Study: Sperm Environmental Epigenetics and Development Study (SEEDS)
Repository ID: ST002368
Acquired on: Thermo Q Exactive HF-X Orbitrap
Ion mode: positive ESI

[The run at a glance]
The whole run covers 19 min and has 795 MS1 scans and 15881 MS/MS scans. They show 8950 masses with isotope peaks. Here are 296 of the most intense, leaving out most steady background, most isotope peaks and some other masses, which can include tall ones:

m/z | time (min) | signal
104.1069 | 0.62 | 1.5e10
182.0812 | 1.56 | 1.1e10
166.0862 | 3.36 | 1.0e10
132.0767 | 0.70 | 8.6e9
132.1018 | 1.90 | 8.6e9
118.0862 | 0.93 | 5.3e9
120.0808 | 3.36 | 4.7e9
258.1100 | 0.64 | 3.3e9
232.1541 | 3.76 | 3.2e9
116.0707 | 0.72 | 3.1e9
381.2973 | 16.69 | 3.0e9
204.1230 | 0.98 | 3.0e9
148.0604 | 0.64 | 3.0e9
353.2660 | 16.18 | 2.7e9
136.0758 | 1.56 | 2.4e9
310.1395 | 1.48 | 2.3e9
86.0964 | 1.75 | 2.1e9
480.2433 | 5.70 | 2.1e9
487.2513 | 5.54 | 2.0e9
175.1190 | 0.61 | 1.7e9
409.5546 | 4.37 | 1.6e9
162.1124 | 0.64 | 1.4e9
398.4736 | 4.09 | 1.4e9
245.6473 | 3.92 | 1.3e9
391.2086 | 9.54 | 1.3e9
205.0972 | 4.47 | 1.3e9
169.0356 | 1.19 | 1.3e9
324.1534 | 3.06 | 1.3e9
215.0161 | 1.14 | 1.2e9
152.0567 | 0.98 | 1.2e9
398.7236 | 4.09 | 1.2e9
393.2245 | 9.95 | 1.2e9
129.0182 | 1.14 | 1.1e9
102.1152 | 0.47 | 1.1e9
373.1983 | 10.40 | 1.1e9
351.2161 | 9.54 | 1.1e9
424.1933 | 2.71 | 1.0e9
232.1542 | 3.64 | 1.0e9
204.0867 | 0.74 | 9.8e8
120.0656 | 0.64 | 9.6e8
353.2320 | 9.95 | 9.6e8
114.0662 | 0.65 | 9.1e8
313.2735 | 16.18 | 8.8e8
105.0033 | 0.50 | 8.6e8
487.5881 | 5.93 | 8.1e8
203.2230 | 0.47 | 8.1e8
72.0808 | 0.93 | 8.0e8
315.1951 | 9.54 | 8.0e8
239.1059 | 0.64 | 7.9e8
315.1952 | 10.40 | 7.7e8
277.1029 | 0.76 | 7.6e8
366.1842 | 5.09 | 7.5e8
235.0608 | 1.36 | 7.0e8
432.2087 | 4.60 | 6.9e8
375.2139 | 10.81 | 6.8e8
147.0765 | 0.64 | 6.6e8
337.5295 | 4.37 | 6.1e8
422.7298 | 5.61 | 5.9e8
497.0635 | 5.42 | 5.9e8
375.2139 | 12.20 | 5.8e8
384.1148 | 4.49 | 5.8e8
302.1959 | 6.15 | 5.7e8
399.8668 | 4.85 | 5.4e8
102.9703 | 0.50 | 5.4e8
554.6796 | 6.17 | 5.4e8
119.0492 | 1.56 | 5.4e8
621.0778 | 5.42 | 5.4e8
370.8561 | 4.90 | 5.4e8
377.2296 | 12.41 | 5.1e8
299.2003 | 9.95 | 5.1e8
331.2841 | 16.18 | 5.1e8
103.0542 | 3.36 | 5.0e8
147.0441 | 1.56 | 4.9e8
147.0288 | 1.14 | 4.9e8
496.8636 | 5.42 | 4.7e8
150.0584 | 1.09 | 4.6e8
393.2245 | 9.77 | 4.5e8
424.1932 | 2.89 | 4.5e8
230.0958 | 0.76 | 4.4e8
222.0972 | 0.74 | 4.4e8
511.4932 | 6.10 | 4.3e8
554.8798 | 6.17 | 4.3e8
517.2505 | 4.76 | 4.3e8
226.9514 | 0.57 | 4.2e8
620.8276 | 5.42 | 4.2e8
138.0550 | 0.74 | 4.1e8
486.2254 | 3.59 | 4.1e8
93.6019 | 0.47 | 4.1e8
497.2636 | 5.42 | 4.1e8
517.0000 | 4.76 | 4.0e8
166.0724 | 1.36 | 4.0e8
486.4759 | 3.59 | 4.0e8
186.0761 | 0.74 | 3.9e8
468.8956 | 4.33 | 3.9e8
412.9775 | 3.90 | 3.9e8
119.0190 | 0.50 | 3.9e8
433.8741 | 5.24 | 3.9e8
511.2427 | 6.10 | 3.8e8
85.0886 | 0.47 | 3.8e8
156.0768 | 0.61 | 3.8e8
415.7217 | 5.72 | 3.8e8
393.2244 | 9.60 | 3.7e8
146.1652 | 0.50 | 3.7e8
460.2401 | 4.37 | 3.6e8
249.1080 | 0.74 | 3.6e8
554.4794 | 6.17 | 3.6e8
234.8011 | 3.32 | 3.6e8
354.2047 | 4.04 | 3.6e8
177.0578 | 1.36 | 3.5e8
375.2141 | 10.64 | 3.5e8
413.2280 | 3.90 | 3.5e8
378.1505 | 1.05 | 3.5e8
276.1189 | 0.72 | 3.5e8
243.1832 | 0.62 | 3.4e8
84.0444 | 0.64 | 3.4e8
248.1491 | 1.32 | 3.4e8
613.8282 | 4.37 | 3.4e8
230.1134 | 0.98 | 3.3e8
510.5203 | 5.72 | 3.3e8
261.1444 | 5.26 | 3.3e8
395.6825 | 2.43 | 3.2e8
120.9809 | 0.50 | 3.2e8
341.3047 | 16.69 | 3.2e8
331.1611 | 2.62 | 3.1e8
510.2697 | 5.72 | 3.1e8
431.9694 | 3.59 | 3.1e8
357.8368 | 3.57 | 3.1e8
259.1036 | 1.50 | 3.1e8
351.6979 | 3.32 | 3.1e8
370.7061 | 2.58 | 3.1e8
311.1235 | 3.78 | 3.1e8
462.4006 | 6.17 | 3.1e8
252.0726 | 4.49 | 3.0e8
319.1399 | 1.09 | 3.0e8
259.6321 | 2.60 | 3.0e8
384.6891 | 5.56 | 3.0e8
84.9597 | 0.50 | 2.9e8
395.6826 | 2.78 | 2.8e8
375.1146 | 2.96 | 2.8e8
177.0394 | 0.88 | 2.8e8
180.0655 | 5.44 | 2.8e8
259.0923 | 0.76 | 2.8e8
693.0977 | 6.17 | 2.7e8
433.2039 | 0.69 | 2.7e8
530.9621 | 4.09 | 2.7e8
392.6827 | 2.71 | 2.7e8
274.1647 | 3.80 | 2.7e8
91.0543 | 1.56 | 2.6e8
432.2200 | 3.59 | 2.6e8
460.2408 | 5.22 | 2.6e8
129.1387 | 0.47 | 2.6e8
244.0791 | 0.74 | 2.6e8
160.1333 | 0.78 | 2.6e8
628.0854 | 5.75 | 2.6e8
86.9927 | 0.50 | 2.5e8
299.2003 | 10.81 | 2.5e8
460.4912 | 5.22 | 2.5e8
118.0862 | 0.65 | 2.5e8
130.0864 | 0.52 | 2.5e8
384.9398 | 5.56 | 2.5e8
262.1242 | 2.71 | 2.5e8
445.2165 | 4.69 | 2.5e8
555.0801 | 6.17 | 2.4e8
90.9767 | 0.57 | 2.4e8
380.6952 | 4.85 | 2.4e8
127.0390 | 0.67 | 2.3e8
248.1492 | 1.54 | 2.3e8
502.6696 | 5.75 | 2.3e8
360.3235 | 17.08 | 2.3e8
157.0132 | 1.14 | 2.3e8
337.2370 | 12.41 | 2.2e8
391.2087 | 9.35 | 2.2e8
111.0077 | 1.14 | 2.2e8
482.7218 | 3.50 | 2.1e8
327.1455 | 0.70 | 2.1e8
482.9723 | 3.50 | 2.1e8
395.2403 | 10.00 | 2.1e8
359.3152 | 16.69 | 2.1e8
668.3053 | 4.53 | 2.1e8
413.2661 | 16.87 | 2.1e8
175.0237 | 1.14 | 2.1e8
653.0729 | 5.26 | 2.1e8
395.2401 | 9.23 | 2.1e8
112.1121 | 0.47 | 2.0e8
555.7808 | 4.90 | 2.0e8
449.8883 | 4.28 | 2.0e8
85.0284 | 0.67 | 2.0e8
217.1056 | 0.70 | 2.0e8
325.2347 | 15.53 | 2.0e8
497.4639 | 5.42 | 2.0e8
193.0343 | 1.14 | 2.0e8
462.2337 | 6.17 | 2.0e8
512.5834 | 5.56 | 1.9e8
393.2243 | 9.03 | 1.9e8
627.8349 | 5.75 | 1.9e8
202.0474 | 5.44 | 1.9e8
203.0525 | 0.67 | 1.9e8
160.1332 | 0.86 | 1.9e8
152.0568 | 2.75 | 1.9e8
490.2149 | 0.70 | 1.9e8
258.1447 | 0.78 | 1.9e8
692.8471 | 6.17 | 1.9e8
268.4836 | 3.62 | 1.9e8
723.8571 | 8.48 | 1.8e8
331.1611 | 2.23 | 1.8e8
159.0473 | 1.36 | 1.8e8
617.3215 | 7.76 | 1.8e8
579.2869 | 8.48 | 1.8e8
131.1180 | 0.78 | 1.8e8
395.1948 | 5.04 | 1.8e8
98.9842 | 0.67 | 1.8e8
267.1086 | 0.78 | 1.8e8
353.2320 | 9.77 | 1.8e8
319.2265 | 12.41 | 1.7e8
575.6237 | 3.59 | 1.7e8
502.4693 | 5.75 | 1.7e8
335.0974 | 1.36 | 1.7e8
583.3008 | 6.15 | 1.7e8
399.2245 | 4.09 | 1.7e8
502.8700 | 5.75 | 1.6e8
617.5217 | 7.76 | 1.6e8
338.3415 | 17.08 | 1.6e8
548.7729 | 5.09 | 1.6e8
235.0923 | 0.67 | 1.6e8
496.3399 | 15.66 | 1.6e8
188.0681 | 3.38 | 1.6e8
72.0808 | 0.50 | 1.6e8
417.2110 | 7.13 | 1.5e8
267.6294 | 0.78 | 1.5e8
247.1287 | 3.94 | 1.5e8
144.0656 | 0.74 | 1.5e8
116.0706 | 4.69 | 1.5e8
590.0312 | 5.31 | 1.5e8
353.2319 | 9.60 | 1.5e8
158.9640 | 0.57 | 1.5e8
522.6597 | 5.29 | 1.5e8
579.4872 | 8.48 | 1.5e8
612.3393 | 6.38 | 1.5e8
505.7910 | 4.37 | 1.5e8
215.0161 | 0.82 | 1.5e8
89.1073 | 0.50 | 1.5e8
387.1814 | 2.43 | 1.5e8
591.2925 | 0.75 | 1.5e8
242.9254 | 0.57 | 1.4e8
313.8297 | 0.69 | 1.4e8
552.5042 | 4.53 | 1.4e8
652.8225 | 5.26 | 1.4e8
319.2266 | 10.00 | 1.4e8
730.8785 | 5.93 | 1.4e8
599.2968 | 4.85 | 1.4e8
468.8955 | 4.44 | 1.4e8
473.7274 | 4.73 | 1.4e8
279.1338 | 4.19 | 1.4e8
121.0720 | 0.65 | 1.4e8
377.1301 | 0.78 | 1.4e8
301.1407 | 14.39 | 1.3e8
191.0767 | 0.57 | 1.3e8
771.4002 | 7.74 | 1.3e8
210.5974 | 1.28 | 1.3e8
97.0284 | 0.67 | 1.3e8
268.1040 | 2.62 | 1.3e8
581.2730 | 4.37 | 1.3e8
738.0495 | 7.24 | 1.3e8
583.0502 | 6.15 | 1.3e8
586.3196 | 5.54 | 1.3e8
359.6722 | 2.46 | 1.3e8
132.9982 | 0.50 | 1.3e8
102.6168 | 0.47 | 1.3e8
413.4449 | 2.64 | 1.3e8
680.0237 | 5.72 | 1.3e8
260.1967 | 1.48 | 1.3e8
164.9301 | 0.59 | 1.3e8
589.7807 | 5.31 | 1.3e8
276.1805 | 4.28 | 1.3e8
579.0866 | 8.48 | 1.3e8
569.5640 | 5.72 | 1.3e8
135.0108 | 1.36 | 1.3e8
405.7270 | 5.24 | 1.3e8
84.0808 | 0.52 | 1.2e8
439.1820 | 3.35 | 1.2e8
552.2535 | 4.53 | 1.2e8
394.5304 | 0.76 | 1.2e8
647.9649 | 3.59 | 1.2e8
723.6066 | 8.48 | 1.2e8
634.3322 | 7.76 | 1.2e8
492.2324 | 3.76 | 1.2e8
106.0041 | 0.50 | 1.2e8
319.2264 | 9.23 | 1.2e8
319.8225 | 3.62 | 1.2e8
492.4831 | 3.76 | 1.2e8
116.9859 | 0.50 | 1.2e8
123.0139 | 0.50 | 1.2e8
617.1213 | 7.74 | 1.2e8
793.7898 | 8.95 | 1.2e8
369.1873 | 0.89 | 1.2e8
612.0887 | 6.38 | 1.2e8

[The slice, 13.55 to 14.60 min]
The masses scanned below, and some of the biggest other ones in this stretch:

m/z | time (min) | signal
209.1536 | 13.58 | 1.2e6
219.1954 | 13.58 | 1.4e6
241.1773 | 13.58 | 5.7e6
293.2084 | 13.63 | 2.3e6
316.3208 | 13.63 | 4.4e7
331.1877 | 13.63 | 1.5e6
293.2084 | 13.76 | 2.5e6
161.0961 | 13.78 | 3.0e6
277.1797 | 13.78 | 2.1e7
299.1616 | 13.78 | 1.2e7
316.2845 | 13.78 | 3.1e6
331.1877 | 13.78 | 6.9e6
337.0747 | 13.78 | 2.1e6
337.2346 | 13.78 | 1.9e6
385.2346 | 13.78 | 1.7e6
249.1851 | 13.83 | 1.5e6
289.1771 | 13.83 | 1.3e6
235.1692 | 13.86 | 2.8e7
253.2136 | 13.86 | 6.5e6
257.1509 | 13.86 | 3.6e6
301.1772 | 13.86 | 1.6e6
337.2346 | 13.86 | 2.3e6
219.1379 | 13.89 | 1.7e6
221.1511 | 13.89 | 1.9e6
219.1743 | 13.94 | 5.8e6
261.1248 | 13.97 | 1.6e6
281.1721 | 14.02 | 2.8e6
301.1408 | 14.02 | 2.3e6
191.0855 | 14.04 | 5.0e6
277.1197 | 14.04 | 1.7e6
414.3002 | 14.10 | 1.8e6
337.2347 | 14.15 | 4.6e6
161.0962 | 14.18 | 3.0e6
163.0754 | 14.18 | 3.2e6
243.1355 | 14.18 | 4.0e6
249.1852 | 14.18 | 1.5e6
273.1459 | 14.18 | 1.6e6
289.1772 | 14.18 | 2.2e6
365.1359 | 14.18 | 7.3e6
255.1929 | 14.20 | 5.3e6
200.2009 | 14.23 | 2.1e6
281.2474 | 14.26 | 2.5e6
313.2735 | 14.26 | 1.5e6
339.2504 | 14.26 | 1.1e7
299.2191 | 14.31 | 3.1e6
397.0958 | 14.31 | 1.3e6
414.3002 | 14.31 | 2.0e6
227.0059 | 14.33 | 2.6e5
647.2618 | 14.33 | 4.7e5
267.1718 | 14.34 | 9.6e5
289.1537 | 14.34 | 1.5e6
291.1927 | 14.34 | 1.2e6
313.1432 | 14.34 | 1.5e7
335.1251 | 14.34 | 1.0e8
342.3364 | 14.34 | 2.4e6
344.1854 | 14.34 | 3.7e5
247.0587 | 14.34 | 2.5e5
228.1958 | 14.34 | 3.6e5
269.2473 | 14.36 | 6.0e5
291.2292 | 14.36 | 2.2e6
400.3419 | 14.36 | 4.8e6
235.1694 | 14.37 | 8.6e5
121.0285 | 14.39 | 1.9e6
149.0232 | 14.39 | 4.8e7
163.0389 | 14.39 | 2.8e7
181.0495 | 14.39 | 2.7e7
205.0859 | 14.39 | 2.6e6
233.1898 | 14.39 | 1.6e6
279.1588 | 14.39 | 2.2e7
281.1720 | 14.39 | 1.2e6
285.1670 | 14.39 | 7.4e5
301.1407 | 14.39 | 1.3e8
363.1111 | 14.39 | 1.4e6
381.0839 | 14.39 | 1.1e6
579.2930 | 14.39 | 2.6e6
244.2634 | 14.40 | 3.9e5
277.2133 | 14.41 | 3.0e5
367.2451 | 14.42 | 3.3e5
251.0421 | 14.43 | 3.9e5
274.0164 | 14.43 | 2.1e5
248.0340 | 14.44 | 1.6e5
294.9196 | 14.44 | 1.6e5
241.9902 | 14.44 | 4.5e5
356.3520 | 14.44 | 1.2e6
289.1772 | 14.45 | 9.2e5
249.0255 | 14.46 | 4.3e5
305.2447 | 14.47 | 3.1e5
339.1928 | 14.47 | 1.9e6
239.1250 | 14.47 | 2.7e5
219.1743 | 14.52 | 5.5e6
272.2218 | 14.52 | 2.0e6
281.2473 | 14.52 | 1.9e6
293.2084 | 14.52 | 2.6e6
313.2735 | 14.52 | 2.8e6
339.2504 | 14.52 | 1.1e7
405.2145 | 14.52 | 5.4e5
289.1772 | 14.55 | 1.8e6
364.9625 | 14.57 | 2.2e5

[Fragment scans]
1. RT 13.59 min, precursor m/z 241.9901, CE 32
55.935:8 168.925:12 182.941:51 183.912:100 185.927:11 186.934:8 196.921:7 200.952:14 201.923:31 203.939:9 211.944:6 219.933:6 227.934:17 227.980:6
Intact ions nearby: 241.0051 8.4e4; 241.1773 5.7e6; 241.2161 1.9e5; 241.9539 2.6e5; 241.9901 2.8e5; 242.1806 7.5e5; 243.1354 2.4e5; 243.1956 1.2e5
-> Likely inorganic or metal-containing ion. Confidence 0.80. The spectrum may be mixed.

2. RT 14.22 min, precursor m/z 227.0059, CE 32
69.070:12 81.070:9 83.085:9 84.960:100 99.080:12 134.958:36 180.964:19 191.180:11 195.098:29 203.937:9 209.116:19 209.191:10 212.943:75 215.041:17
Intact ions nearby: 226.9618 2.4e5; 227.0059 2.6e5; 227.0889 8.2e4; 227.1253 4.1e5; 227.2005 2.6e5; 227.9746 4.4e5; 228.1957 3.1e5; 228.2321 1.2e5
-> Unknown. The spectrum may be mixed.

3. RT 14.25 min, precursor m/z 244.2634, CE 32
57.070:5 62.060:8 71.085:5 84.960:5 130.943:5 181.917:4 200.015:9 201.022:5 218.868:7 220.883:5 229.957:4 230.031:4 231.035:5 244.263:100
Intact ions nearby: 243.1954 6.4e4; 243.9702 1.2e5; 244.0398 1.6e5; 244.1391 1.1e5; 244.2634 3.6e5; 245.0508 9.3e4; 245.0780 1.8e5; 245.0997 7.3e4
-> C15H34NO+; most likely C15H33NO as [M+H]+. No structure assigned. The spectrum may be mixed.

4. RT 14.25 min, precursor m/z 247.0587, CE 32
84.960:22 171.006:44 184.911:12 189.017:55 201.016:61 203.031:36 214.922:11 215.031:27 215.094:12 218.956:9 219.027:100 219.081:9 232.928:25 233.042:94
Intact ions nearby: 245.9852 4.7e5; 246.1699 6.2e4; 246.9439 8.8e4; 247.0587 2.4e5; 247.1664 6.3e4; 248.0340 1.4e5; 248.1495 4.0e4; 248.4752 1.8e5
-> Neutral losses: C2H4 to 219.027, C2H6O to 201.016.

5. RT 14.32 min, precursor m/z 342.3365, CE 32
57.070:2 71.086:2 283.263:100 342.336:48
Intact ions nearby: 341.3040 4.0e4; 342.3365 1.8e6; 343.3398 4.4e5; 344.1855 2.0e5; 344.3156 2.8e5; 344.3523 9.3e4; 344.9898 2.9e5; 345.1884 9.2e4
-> [M]+ of C21H44NO2; a weak lead is hexadecanoylcholine, CCCCCCCCCCCCCCCC(=O)OCC[N+](C)(C)C or something close to it. Confidence 0.52. Likely class: Organonitrogen compounds.
Ranked candidates for C21H44NO2 [M]+: 42% hexadecanoylcholine, CCCCCCCCCCCCCCCC(=O)OCC[N+](C)(C)C; 58% other
Peaks: 283.263 C18H35O2+ loss of C3H9N; 342.336 C21H44NO2+ precursor

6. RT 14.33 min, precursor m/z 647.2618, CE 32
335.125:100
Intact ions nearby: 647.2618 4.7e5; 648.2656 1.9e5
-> Ion formula probably C38H40NaO8+. Confidence 0.60.
Peaks: 335.125 C19H20NaO4+

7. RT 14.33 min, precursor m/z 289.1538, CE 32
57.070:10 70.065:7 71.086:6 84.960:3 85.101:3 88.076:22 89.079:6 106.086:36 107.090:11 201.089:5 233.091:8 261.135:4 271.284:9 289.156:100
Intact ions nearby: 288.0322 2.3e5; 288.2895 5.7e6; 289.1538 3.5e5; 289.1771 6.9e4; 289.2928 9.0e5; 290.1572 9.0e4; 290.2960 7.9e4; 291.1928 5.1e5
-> Small ions: 106.086 C4H12NO2+, 88.076 C4H10NO+, 85.101 C6H13+, 71.086 C5H11+, 70.065 C4H8N+, 57.070 C4H9+. The spectrum may be mixed.

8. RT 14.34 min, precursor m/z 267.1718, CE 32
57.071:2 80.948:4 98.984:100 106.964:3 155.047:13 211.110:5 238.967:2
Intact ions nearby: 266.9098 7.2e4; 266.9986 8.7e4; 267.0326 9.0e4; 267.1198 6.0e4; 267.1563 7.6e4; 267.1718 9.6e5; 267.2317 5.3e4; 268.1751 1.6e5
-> C12H27O4P, seen as [M+H]+; assigned to Tributyl phosphate, CCCCOP(=O)(OCCCC)OCCCC. Confidence 0.90. Likely class: Organic phosphoric acids and derivatives.
Ranked candidates for C12H27O4P [M+H]+: 90% Tributyl phosphate, CCCCOP(=O)(OCCCC)OCCCC; 10% other
Peaks: 98.984 H4O4P+; 155.047 C4H12O4P+; 211.110 C8H20O4P+ (piece *OP(=O)(OCCCC)OCCCC)

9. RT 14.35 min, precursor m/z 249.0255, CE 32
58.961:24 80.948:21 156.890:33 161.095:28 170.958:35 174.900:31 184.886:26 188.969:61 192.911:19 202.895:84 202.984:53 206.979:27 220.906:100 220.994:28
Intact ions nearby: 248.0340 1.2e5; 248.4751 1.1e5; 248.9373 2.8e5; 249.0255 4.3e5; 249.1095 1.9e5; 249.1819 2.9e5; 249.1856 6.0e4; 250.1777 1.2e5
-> Likely inorganic or metal-containing ion. Confidence 0.80. The spectrum may be mixed.

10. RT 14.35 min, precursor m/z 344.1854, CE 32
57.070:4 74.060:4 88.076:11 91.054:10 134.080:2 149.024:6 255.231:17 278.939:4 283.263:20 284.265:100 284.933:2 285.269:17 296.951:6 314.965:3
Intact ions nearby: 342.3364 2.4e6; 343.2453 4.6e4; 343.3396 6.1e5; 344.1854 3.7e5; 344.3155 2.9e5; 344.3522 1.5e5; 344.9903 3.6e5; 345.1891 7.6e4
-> Ion formula probably C20H26NO4+. Some main peaks are unassigned, so the spectrum may be mixed. The spectrum may be mixed.

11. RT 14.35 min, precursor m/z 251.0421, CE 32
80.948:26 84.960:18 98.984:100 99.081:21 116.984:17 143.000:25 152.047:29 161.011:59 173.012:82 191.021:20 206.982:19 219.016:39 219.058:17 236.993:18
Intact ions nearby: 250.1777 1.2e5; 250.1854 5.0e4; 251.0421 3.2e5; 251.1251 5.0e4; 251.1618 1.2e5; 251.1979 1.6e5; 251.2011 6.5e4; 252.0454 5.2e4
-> Likely metal adduct ion. Confidence 0.53. The spectrum may be mixed.

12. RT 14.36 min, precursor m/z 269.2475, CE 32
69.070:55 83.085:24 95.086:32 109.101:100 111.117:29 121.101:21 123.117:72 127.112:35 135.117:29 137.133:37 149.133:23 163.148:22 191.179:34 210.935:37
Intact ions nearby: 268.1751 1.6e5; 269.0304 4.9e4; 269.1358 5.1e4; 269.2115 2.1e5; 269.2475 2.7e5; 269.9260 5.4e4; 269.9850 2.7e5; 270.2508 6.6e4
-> C17H33O2+; most likely C17H32O2 as [M+H]+. No structure assigned. Confidence 0.84. The spectrum may be mixed.
Ranked candidates for C17H32O2 [M+H]+: 16% CC(O)CC1C(C)(O)CCC2C(C)(C)CCCC21C; 84% other
Peaks: 69.070 C5H9+; 83.085 C6H11+; 95.086 C7H11+; 109.101 C8H13+; 111.117 C8H15+; 121.101 C9H13+; 123.117 C9H15+; 127.112 C8H15O+; 135.117 C10H15+; 137.133 C10H17+; 191.179 C14H23+

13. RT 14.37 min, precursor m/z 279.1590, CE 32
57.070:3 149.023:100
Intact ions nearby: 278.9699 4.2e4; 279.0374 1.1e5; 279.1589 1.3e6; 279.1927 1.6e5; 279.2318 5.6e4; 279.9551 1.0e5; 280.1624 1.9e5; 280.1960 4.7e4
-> [M+H]+ of C16H22O4; a weak lead is Dibutyl phthalate, CCCCOC(=O)c1ccccc1C(=O)OCCCC or something close to it. Confidence 0.53. Likely class: Benzene and substituted derivatives.
Peaks: 149.023 C8H5O3+

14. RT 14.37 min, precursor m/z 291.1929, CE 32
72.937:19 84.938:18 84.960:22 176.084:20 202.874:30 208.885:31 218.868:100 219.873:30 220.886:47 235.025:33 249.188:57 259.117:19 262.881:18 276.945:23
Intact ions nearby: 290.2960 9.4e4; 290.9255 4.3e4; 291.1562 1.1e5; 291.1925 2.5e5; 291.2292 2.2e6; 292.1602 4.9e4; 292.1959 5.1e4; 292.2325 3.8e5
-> Ion formula C16H28NaO3+; adduct and structure open. Another ion of the same compound would help confirm this. The spectrum may be mixed.

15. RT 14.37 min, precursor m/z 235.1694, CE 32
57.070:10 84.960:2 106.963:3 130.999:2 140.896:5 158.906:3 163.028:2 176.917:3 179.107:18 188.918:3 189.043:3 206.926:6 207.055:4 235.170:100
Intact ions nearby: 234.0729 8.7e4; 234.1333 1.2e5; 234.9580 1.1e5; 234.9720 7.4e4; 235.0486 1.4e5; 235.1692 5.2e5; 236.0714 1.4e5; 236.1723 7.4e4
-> Ion formula C15H23O2+; adduct and structure open. The spectrum may be mixed.

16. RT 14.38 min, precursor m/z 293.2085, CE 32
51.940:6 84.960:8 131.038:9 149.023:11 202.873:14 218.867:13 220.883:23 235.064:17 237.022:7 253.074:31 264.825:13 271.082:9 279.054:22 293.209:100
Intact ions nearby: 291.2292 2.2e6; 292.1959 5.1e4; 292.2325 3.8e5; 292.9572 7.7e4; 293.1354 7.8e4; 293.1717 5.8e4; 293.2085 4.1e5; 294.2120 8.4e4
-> Likely inorganic or metal-containing ion. A better scan would help confirm this. Confidence 0.78.

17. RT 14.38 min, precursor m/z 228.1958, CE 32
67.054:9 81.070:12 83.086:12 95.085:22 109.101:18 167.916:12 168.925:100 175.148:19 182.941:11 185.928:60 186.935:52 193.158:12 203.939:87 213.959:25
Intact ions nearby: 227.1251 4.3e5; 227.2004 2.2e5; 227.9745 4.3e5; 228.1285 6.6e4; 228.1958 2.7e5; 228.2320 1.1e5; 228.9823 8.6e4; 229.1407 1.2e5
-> Ion formula probably C13H26NO2+. The call may need more than this one scan. Some main peaks are unassigned, so the spectrum may be mixed. The spectrum may be mixed.

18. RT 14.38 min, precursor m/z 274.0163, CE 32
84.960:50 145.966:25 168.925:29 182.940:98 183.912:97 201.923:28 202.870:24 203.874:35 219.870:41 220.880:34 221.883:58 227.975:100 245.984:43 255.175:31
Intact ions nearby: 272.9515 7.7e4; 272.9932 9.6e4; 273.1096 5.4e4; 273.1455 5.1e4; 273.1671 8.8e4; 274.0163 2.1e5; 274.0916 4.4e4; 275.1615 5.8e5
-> Likely inorganic or metal-containing ion. Confidence 0.80.

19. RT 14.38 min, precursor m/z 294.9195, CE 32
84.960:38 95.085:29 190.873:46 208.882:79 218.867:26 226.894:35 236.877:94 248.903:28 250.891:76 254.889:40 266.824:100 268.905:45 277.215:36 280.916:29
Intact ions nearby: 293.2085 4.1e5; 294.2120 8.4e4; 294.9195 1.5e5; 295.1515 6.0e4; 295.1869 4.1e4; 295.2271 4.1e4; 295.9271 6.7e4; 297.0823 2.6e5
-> Likely inorganic or metal-containing ion. Confidence 0.80. The spectrum may be mixed.

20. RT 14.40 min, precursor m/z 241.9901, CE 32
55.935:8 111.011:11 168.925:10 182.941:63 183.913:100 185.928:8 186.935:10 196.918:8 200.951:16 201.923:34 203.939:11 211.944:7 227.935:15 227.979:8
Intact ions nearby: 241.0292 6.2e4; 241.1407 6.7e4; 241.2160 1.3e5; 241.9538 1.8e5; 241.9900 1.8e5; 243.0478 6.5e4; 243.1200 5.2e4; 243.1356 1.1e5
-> Likely inorganic or metal-containing ion. Confidence 0.80.

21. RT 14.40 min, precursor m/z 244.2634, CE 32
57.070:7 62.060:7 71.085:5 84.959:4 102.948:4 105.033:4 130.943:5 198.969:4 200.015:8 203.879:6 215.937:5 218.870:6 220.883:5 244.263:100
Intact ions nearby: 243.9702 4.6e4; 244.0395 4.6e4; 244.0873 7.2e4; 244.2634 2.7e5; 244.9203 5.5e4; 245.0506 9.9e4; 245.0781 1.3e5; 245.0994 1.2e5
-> C15H34NO+; most likely C15H33NO as [M+H]+. No structure assigned.

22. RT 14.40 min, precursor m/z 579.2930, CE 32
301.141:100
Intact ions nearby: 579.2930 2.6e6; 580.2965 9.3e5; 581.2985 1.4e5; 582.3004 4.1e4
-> Comes out with scan 13, and together they fit one molecule, C16H22O4, as [M+H]+ there and [2M+Na]+ here. That would make the ion C32H44NaO8+.
Peaks: 301.141 C16H22NaO4+

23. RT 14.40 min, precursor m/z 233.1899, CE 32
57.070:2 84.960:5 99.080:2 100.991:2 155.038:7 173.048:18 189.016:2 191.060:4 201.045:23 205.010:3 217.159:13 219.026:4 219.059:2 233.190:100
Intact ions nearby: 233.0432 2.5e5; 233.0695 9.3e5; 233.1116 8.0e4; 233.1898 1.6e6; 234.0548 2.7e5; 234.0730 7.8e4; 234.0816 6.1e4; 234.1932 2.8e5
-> Ion formula probably C16H25O+. The call may need more than this one scan.

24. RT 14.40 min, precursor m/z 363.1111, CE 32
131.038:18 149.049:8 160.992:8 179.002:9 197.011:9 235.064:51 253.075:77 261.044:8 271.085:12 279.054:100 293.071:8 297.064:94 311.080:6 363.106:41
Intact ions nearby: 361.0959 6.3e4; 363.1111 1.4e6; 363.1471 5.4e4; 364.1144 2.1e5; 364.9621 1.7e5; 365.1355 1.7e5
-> Likely metal adduct ion. Confidence 0.61.

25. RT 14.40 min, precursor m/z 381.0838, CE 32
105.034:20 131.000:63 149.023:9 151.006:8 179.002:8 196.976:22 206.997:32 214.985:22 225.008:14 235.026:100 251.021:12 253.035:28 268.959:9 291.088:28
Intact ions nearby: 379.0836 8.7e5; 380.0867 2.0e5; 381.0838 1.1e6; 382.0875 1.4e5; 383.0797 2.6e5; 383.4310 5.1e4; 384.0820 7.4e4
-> Neutral losses: C6H10O4 to 235.026.

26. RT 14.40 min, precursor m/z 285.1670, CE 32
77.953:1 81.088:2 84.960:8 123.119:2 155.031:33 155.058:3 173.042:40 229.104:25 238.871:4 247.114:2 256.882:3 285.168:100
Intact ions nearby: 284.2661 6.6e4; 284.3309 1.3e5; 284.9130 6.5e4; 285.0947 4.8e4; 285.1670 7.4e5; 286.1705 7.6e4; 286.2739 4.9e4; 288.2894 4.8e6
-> Candidate ion formulas, none certain: C13H26NaO5+, score 0.11. Neutral losses: C4H8 to 229.104.

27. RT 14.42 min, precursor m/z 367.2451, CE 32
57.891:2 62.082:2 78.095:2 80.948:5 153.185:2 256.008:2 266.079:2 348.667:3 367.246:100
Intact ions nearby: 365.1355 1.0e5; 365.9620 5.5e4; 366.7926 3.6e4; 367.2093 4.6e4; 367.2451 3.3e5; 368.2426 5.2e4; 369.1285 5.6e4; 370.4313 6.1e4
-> Ion formula probably C19H36NaO5+. Another ion of the same compound would help confirm this.

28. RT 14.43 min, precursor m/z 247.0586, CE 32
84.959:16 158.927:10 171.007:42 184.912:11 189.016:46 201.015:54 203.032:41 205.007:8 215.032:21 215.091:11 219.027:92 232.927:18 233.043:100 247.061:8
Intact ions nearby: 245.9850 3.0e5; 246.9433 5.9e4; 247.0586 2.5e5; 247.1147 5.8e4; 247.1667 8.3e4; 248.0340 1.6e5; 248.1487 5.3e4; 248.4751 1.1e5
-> Neutral losses: C2H4 to 219.027. The spectrum may be mixed.

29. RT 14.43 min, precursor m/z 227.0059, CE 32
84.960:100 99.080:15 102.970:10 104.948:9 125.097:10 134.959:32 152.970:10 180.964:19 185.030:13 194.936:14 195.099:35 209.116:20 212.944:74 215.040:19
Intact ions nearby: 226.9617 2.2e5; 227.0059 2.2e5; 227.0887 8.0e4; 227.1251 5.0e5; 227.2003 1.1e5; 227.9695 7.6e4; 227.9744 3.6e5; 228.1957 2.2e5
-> Unassigned. The spectrum may be mixed.

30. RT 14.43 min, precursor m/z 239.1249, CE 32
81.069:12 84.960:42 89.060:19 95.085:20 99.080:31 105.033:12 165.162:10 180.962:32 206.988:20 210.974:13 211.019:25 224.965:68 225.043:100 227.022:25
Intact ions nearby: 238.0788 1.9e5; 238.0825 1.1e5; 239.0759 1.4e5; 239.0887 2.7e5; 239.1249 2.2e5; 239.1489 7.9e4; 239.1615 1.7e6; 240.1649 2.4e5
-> Likely metal adduct ion. Confidence 0.93. The spectrum may be mixed.

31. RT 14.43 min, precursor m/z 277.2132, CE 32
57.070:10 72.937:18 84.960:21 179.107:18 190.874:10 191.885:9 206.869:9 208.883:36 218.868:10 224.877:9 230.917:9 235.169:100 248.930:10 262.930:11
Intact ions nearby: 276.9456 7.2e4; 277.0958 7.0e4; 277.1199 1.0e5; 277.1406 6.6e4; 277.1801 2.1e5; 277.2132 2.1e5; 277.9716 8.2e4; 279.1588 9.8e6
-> Small ions: 57.070 C4H9+. The spectrum may be mixed.

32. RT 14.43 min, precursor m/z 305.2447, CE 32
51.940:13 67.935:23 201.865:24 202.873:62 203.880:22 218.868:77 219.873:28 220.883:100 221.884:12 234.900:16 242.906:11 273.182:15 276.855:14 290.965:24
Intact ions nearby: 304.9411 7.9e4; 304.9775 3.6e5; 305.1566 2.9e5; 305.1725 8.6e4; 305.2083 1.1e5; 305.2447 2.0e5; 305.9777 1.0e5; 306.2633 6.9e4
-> Ion formula C18H34NaO2+; adduct and structure open. Another ion of the same compound would help confirm this. Some main peaks are unassigned, so the spectrum may be mixed. The spectrum may be mixed.

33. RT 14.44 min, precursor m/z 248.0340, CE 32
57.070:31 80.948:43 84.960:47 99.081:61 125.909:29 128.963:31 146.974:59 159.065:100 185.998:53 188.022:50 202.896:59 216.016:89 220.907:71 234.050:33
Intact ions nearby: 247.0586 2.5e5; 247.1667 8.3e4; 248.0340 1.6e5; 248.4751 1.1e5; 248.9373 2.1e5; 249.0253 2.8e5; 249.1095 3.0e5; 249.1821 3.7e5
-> Likely inorganic or metal-containing ion. Confidence 0.80. The spectrum may be mixed.

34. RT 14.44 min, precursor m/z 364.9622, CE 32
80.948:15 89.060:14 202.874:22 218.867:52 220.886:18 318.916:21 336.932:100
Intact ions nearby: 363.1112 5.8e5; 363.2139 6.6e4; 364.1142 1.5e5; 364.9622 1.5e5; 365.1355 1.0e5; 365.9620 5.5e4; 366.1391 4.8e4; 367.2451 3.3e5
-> Likely inorganic or metal-containing ion. Confidence 0.80.

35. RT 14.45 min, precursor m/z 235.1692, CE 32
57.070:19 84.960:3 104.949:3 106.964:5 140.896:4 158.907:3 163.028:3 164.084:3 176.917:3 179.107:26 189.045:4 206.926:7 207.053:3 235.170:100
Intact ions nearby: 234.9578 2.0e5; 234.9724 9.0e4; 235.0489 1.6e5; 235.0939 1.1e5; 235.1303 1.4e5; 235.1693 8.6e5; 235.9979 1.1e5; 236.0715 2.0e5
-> C15H23O2+; most likely C15H22O2 as [M+H]+. No structure assigned. Confidence 0.82.
Ranked candidates for C15H22O2 [M+H]+: 21% Petasol, C=C(C)C1CC2(C)C(=CC1=O)CCC(O)C2C; 13% 3,5-Ditert-butyl-4-hydroxybenzaldehyde, CC(C)(C)c1cc(C=O)cc(C(C)(C)C)c1O; 3% 3,5-Di-tert-butylsalicylaldehyde, CC(C)(C)c1cc(C=O)c(O)c(C(C)(C)C)c1; 63% other
Peaks: 57.070 C4H9+; 164.084 C10H12O2+•; 179.107 C11H15O2+ loss of C4H8; 235.170 C15H23O2+ precursor

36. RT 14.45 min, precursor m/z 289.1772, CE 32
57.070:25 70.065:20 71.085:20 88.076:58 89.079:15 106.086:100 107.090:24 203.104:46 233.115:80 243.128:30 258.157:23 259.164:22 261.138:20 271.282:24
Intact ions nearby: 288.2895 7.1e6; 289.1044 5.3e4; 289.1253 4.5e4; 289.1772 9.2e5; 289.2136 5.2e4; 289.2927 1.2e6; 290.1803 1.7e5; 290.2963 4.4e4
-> Neutral losses: C4H8 to 233.115. Small ions: 106.086 C4H12NO2+, 88.076 C4H10NO+, 71.085 C5H11+, 70.065 C4H8N+, 57.070 C4H9+. The spectrum may be mixed.

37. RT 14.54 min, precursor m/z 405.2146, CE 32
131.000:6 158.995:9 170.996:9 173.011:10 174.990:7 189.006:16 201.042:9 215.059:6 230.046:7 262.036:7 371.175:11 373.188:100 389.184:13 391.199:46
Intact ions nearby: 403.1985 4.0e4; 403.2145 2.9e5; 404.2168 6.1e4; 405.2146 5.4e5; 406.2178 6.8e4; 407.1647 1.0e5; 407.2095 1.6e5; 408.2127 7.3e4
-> Candidate ion formulas, none certain: C19H34ClN2O5+, score 0.29. Neutral losses: CH4O to 373.188.

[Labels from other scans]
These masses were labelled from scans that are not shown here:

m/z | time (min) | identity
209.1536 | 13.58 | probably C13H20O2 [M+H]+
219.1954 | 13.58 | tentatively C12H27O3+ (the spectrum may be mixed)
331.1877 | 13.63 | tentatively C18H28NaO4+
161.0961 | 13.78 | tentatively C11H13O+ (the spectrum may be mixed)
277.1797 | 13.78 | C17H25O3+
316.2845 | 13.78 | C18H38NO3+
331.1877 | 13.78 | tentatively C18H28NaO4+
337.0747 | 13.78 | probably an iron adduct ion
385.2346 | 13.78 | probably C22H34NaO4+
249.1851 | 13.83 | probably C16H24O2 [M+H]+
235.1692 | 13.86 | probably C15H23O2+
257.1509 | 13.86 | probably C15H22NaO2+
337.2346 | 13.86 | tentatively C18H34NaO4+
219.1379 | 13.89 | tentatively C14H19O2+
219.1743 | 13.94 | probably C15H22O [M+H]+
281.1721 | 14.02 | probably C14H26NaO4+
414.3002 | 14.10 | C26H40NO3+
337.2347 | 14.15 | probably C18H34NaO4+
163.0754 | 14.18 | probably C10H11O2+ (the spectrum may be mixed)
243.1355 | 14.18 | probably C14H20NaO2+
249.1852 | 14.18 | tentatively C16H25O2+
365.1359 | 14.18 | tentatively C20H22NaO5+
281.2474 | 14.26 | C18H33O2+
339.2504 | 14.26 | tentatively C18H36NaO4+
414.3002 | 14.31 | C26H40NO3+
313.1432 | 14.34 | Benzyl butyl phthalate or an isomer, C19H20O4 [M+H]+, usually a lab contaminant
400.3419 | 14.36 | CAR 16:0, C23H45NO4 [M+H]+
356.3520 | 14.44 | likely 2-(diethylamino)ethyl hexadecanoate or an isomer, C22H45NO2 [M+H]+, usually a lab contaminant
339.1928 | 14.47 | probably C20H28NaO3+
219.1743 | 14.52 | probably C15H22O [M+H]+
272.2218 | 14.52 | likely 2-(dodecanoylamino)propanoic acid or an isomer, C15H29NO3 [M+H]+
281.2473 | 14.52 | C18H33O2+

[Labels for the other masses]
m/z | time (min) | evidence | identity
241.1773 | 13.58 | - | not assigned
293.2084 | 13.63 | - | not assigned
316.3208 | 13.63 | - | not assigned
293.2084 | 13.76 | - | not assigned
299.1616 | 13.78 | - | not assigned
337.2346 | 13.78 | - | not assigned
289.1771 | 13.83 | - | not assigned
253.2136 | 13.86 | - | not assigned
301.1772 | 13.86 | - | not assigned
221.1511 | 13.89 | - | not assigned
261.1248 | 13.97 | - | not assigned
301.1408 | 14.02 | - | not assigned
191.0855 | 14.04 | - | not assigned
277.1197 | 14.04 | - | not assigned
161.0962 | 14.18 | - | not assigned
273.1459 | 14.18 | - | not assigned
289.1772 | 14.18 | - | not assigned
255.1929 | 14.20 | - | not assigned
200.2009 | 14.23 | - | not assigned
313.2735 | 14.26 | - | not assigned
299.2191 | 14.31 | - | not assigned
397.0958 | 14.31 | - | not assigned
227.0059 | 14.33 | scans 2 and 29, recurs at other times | not assigned (perhaps background, or a peak's tail)
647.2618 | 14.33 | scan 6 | tentatively C38H40NaO8+
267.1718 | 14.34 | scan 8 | Tributyl phosphate, C12H27O4P [M+H]+, usually a lab contaminant
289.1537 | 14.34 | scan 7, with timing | probably [M+Na]+ of the molecule that gives 267.1718 (Tributyl phosphate), usually a lab contaminant
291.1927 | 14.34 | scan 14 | probably C16H28NaO3+ (the spectrum may be mixed)
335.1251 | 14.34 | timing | probably [M+Na]+ of the molecule that gives 313.1432 (Benzyl butyl phthalate or an isomer), usually a lab contaminant
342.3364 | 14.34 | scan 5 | tentatively hexadecanoylcholine or an isomer, C21H44NO2 [M]+
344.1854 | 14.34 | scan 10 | tentatively C20H26NO4+ (the spectrum may be mixed)
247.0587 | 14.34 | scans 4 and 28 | not assigned
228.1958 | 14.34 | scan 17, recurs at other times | tentatively C13H26NO2+ (the spectrum may be mixed) (perhaps background, or a peak's tail)
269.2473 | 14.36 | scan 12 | probably C17H32O2 [M+H]+ (the spectrum may be mixed)
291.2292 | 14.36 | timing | probably [M+Na]+ of the molecule that gives 269.2473 (C17H32O2)
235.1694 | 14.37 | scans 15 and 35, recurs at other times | probably C15H22O2 [M+H]+ (perhaps background, or a peak's tail)
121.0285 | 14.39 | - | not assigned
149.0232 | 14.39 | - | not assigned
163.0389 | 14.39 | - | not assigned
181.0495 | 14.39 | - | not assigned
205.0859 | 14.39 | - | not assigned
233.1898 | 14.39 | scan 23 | tentatively C16H25O+
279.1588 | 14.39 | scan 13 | tentatively Dibutyl phthalate or an isomer, C16H22O4 [M+H]+, usually a lab contaminant
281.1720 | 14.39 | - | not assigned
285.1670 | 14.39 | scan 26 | not assigned
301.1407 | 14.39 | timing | probably [M+Na]+ of the molecule that gives 279.1588 (tentatively Dibutyl phthalate or an isomer), usually a lab contaminant
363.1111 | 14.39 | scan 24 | probably a metal adduct ion
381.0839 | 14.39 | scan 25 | not assigned
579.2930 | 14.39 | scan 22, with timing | probably [2M+Na]+ of the molecule that gives 279.1588 (tentatively Dibutyl phthalate or an isomer), usually a lab contaminant
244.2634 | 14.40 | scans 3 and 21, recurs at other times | probably C15H33NO [M+H]+ (the spectrum may be mixed) (perhaps background, or a peak's tail)
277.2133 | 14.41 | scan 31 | not assigned
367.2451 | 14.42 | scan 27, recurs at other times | tentatively C19H36NaO5+ (perhaps background, or a peak's tail)
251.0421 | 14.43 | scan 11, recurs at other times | probably a metal adduct ion (perhaps background, or a peak's tail)
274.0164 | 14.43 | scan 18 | probably an inorganic or metal-containing ion
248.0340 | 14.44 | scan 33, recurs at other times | probably an inorganic or metal-containing ion (perhaps background, or a peak's tail)
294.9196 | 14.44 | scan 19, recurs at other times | probably an inorganic or metal-containing ion (perhaps background, or a peak's tail)
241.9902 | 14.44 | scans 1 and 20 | probably an inorganic or metal-containing ion
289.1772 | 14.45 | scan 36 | not assigned
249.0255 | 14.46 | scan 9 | probably an inorganic or metal-containing ion
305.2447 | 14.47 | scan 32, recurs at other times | probably C18H34NaO2+ (the spectrum may be mixed) (perhaps background, or a peak's tail)
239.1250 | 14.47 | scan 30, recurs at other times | probably a metal adduct ion (perhaps background, or a peak's tail)
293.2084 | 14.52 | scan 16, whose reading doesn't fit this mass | not assigned
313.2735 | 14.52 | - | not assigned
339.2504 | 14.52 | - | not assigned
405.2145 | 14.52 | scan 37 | not assigned
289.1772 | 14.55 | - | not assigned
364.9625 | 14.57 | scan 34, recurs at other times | probably an inorganic or metal-containing ion (perhaps background, or a peak's tail)

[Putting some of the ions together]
- At 14.34 min, 2 masses probably come from one molecule, Tributyl phosphate (C12H27O4P), usually a lab contaminant: 267.1718 [M+H]+ and 289.1537 [M+Na]+.
- At 14.34 min, 2 masses probably come from one molecule, Benzyl butyl phthalate or an isomer (C19H20O4), usually a lab contaminant: 313.1432 [M+H]+ and 335.1251 [M+Na]+.
- At 14.36 min, 2 masses probably come from one molecule, C17H32O2: 269.2473 [M+H]+ and 291.2292 [M+Na]+.
- At 14.39 min, 3 masses probably come from one molecule, tentatively Dibutyl phthalate or an isomer (C16H22O4), usually a lab contaminant: 279.1588 [M+H]+, 301.1407 [M+Na]+ and 579.2930 [2M+Na]+.